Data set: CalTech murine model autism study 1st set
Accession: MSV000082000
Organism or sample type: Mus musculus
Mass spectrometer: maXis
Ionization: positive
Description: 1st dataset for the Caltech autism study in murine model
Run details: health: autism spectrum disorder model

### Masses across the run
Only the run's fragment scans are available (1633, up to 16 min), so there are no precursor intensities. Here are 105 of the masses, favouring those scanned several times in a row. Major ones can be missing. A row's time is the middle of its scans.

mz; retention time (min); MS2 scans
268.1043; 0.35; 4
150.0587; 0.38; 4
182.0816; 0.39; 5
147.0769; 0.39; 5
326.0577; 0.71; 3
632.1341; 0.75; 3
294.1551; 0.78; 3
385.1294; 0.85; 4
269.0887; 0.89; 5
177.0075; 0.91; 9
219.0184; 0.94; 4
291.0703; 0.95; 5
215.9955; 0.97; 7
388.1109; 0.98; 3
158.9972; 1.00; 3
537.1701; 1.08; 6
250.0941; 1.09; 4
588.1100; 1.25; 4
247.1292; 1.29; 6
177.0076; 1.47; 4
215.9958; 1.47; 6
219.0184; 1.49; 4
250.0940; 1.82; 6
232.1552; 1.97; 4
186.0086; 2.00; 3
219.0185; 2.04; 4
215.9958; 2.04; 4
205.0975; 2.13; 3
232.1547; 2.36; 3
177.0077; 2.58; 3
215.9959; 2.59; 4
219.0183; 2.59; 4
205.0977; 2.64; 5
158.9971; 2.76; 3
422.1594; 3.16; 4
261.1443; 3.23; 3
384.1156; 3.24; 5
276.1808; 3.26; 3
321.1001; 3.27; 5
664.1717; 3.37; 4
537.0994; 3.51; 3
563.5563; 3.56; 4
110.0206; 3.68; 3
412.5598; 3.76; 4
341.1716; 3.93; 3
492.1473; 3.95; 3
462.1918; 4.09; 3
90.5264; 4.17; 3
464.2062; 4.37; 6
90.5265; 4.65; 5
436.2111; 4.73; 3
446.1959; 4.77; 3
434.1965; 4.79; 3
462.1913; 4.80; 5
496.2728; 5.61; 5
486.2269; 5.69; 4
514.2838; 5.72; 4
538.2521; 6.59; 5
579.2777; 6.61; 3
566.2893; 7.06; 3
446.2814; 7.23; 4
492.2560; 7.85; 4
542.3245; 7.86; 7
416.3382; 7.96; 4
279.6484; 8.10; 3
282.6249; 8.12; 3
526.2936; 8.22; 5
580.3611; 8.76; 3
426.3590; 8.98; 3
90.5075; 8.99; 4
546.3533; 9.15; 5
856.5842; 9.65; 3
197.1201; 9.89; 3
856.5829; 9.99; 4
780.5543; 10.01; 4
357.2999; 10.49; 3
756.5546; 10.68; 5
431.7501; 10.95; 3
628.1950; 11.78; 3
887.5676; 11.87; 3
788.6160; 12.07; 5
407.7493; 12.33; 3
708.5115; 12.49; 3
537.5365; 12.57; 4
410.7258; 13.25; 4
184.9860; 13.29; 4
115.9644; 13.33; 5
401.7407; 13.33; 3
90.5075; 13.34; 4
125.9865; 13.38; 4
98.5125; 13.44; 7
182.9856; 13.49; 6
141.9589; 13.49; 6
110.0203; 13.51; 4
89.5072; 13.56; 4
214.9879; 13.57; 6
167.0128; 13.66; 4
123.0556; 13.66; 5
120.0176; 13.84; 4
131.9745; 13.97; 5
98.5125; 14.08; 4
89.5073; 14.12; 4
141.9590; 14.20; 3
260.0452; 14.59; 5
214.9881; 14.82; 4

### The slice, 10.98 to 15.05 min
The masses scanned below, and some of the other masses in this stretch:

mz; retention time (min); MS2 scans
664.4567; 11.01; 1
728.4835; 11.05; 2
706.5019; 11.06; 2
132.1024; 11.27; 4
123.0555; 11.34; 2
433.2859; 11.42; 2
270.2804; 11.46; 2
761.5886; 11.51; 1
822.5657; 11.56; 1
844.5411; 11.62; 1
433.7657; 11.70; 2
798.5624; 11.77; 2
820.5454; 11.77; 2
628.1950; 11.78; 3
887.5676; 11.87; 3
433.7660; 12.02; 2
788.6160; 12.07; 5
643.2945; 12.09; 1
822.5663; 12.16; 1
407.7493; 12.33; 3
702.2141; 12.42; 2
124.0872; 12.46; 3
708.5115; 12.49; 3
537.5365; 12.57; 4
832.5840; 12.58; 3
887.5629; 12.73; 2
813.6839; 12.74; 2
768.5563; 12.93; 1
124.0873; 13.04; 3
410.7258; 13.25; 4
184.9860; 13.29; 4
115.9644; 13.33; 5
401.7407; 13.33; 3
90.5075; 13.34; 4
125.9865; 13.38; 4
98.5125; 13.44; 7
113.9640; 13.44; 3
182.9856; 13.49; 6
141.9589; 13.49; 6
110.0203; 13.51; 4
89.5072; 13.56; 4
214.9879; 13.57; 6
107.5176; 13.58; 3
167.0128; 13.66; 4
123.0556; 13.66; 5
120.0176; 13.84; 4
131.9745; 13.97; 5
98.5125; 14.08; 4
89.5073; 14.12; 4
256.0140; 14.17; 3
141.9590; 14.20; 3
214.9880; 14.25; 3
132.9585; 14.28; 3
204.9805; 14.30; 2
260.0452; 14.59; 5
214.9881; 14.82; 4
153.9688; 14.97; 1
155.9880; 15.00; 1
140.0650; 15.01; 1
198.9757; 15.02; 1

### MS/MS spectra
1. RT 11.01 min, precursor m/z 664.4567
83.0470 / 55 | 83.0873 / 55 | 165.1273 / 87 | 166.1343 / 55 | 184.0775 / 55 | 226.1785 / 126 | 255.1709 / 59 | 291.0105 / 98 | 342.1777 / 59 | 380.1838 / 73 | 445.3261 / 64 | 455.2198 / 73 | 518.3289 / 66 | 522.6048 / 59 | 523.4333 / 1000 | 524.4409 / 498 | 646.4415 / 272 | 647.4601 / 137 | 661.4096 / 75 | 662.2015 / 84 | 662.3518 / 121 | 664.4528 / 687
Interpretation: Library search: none. No formula scored well. Mass differences fit H2O to 646.4415, C2H8NO4P to 523.4333.

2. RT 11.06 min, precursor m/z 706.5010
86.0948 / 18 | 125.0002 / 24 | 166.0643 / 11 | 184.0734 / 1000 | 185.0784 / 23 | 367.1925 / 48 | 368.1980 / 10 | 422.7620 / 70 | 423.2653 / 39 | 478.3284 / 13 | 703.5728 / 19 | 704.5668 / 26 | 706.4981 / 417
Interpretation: Tentatively the lipid PS O-31:1 (C37H72NO9P, [M+H]+). Estimated probability 0.52.
Peak assignments: 706.4981 C37H73NO9P+ (precursor) | 184.0734 C5H15NO4P+

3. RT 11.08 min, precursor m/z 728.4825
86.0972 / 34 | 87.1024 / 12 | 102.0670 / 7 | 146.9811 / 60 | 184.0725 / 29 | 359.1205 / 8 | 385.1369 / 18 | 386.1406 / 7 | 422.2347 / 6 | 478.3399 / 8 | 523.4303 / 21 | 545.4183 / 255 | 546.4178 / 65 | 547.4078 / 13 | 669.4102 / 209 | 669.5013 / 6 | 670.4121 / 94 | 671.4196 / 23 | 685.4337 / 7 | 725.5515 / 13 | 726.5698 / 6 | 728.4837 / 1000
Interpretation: Appears at about the same time as scan 2, and the two masses fit one molecule, C37H72NO9P, as [M+H]+ there and [M+Na]+ here. Probably PC 29:1;O, C37H72NO9P, as [M+Na]+. Estimated probability 0.83.
Peak assignments: 728.4837 C37H72NNaO9P+ (precursor) | 671.4196 C34H65NaO9P+ loss of C3H7N | 669.4102 C34H63NaO9P+ loss of C3H9N | 146.9811 C2H5NaO4P+ | 86.0972 C5H12N+

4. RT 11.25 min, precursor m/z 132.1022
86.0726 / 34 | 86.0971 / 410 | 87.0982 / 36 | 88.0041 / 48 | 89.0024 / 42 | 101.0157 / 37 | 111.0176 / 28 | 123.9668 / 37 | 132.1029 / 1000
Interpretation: C6H14NO2+; most likely C6H13NO2 as [M+H]+. No structure assigned. Estimated probability 0.95. Class: Carboxylic acids and derivatives.
Chance of each structure for C6H13NO2 [M+H]+: Leucine, CC(C)CC(N)C(=O)O (0.06) | Isoleucine, CCC(C)C(N)C(=O)O (0.06) | Norleucine, CCCCC(N)C(=O)O (0.04) | something else (0.84)
Peak assignments: 132.1029 C6H14NO2+ (precursor) | 86.0971 C5H12N+ loss of CH2O2

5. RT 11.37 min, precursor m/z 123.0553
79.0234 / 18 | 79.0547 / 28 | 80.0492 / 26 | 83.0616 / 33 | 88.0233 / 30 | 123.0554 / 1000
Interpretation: C6H7N2O+; most likely C6H6N2O as [M+H]+. No structure assigned.

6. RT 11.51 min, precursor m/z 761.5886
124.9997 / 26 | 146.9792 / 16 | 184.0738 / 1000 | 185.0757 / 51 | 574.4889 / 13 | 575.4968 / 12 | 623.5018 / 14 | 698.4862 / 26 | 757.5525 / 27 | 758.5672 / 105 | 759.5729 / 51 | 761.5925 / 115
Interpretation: Probably PC 34:1, C42H82NO8P, as [M+H]+. What was isolated is the M+1 isotope of that ion. Estimated probability 0.87.

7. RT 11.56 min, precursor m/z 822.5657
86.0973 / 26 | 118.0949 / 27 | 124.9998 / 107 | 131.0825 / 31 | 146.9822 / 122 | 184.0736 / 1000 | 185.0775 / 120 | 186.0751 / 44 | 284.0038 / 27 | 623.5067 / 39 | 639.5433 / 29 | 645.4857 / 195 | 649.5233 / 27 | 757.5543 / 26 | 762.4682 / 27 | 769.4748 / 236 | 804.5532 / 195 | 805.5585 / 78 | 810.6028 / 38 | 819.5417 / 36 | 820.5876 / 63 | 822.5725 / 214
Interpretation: [M+H]+ of PC 38:6;O, C46H80NO9P. Estimated probability 0.94.
Peak assignments: 804.5532 C46H79NO8P+ loss of H2O | 184.0736 C5H15NO4P+ | 124.9998 C2H6O4P+

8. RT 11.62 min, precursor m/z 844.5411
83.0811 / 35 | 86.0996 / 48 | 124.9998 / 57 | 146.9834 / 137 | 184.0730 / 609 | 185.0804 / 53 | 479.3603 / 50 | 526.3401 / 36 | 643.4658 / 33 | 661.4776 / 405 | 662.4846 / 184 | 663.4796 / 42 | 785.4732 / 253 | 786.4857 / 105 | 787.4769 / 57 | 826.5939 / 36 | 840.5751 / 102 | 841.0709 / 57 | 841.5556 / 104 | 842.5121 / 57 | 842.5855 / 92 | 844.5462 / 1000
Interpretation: Comes out with scan 7, and together they fit one molecule, C46H80NO9P, as [M+H]+ there and [M+Na]+ here. So this ion is probably C46H80NNaO9P+.
Peak assignments: 844.5462 C46H80NNaO9P+ (precursor) | 785.4732 C43H71NaO9P+ loss of C3H9N | 185.0804 C9H13O4+ | 146.9834 C4H4O4P+

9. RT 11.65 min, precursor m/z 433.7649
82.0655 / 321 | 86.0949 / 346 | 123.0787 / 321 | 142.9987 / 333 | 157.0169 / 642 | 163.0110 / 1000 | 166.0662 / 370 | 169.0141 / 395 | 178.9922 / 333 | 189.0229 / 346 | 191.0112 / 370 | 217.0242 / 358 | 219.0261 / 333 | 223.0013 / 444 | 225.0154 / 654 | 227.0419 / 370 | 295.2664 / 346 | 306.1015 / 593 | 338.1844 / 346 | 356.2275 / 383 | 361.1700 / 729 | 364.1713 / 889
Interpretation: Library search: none. No formula scored well. Fragments with one fitting formula: 86.0949 C5H12N+, 82.0655 C5H8N+.

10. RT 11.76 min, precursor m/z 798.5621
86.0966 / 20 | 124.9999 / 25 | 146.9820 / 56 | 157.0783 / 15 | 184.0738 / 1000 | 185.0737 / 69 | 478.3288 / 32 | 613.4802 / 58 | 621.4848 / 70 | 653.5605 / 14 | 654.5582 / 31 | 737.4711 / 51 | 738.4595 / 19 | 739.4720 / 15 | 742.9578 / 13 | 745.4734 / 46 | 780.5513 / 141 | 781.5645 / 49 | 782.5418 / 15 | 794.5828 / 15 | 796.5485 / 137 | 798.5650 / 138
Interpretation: Probably PC 36:4;O, C44H80NO9P, as [M+H]+. Estimated probability 0.78.
Peak assignments: 798.5650 C44H81NO9P+ (precursor) | 780.5513 C44H79NO8P+ loss of H2O

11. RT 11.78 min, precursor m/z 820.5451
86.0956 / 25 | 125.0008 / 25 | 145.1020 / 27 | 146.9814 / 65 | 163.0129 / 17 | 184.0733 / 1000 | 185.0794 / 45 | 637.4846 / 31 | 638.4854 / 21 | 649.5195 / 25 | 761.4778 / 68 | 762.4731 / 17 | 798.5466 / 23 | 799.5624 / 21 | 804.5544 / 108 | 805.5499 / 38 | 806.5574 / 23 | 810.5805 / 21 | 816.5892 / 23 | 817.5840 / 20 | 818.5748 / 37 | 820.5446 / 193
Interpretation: Elutes with scan 10, and together they fit one molecule, C44H80NO9P, as [M+H]+ there and [M+Na]+ here. From this scan alone: C46H79NO9P+; most likely C46H78NO9P as [M+H]+. No structure assigned. Estimated probability 0.75.
Peak assignments: 820.5446 C46H79NO9P+ (precursor) | 761.4778 C43H70O9P+ loss of C3H9N | 184.0733 C5H15NO4P+

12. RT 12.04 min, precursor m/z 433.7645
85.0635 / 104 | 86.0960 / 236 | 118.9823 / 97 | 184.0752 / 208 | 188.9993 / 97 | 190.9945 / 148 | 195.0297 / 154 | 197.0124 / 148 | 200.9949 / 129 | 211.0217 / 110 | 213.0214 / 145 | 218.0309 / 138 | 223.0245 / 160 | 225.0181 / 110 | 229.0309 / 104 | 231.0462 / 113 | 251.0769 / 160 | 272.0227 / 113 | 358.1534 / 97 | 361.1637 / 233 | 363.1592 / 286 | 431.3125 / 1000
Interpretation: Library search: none. No formula scored well. Fragments with one fitting formula: 86.0960 C5H12N+.

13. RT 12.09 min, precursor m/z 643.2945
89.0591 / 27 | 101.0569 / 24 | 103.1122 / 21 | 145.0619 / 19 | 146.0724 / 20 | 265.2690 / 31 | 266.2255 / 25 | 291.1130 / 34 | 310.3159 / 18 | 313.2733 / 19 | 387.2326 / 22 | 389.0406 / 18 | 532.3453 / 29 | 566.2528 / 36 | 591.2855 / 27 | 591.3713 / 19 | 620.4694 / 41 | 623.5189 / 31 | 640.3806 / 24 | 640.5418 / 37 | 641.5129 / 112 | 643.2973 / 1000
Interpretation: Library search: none. No formula scored well. Fragments with one fitting formula: 103.1122 C6H15O+, 89.0591 C4H9O2+.

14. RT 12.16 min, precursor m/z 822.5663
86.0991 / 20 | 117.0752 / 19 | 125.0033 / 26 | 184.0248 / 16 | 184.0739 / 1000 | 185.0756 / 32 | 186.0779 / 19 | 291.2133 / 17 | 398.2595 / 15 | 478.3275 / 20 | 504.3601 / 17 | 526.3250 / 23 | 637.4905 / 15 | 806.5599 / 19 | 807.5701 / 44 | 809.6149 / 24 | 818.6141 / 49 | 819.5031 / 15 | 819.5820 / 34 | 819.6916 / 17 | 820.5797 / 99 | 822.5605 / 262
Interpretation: Probably PC 38:6;O, C46H80NO9P, as [M+H]+. A better scan would help confirm this. Estimated probability 0.81.

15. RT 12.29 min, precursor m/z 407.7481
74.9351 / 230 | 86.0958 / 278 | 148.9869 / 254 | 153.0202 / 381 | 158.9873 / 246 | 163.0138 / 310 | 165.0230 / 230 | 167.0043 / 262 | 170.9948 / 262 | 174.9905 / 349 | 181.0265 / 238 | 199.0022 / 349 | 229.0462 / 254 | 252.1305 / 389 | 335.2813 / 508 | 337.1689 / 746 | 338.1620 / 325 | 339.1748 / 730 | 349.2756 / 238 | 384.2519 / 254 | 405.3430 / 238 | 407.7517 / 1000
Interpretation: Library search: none. No formula scored well. Fragments with one fitting formula: 86.0958 C5H12N+.

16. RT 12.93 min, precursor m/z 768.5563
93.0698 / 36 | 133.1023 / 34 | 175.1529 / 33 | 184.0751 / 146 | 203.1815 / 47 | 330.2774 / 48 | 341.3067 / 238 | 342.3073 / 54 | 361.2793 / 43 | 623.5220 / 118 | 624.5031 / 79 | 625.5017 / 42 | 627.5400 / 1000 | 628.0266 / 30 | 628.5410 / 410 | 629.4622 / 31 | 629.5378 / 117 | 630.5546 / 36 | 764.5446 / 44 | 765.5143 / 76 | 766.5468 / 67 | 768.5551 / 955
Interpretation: Composition C43H79NO8P+; not identified further.

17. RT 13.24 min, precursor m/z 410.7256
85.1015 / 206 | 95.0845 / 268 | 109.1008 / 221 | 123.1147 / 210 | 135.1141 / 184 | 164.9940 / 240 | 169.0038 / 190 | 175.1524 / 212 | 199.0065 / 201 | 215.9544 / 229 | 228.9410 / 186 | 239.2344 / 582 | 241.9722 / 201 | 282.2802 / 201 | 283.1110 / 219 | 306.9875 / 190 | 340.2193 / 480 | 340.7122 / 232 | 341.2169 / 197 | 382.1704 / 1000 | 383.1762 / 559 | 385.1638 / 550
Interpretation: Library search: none. No formula scored well. Fragments with one fitting formula: 109.1008 C8H13+, 85.1015 C6H13+.

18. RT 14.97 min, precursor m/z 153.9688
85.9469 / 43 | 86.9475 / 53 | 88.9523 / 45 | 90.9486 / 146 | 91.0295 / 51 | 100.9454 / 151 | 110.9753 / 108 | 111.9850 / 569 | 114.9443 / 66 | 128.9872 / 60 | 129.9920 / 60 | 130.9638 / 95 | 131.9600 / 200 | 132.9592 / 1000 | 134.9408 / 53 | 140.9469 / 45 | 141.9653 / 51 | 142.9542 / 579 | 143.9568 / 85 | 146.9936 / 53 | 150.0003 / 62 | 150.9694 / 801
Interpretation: Reads as inorganic or metal-containing ion. Estimated probability 0.80.

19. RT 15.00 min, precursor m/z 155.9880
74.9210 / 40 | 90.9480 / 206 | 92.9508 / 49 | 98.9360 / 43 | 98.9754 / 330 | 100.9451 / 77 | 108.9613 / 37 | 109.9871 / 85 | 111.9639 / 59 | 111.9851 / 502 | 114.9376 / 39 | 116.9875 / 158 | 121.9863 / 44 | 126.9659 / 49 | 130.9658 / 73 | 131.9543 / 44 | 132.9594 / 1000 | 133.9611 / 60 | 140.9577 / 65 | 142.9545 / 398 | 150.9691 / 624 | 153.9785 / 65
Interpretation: Reads as inorganic or metal-containing ion. Estimated probability 0.80.

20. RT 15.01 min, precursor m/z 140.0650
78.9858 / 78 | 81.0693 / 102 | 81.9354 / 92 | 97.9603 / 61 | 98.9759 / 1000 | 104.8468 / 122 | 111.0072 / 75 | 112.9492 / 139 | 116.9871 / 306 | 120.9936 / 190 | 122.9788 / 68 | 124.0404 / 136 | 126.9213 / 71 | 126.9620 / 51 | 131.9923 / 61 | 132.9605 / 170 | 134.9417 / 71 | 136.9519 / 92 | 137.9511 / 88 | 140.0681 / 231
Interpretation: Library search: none. No formula scored well. Fragments with one fitting formula: 81.0693 C6H9+.

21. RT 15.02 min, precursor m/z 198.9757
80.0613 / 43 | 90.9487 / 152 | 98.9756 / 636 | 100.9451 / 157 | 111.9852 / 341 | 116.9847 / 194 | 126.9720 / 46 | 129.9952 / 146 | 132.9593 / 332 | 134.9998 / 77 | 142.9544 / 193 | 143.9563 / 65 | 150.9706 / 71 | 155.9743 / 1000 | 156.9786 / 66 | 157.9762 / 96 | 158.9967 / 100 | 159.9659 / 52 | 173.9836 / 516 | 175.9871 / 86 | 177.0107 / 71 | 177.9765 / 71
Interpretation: Reads as inorganic or metal-containing ion. Estimated probability 0.80.

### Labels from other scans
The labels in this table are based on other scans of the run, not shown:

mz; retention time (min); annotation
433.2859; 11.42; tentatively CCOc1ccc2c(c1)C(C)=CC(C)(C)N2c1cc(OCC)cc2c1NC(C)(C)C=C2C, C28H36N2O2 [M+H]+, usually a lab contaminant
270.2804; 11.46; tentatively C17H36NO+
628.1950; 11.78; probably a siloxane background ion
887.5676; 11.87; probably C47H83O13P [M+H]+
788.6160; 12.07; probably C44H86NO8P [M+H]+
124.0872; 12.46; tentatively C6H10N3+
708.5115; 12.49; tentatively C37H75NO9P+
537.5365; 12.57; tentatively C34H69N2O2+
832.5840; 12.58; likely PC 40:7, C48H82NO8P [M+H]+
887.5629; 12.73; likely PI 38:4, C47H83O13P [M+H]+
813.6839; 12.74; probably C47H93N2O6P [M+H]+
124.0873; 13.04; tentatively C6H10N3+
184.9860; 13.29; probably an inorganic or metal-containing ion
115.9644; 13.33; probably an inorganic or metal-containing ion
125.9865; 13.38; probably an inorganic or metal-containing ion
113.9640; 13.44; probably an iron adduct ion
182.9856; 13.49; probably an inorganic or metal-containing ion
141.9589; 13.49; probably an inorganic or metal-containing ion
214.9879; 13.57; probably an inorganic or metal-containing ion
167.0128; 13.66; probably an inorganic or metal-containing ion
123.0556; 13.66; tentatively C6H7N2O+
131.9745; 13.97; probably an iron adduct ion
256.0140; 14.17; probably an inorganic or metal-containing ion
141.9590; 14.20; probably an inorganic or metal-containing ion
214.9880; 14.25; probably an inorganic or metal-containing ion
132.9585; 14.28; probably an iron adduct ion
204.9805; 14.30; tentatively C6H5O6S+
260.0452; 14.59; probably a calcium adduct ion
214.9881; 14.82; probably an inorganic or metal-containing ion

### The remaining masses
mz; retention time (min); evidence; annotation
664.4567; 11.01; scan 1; unassigned
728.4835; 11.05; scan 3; likely PC 29:1;O, C37H72NO9P [M+Na]+
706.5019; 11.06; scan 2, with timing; probably [M+H]+ of the molecule that gives 728.4835 (likely PC 29:1;O)
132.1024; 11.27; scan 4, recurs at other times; probably C6H13NO2 [M+H]+ (perhaps background, or a peak's tail)
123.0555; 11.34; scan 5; probably C6H6N2O [M+H]+
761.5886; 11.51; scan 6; perhaps an isotope peak of C42H83NO8P+
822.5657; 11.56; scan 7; PC 38:6;O, C46H80NO9P [M+H]+
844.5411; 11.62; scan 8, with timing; probably [M+Na]+ of the molecule that gives 822.5657 (PC 38:6;O)
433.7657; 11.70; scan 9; unassigned
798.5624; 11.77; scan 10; likely PC 36:4;O, C44H80NO9P [M+H]+
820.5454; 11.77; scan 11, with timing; probably C46H78NO9P [M+H]+, though it may just be [M+Na]+ of the molecule that gives 798.5624 (likely PC 36:4;O)
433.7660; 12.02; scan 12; unassigned
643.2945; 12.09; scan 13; unassigned
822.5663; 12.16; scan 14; likely PC 38:6;O, C46H80NO9P [M+H]+
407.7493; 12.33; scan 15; unassigned
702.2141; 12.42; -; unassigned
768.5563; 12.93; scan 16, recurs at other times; probably C43H79NO8P+ (perhaps background, or a peak's tail)
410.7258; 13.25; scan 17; unassigned
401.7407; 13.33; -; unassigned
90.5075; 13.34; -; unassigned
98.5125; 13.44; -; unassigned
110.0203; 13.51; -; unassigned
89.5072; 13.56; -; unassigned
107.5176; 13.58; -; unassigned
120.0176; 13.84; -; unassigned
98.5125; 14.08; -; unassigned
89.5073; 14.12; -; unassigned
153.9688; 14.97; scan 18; probably an inorganic or metal-containing ion
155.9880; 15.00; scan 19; probably an inorganic or metal-containing ion
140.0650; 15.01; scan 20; unassigned
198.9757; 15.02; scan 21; probably an inorganic or metal-containing ion

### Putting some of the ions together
- At 11.05 min, 2 masses probably come from one molecule, likely PC 29:1;O (C37H72NO9P): 728.4835 [M+Na]+ and 706.5019 [M+H]+.
- At 11.56 min, 2 masses probably come from one molecule, PC 38:6;O (C46H80NO9P): 822.5657 [M+H]+ and 844.5411 [M+Na]+.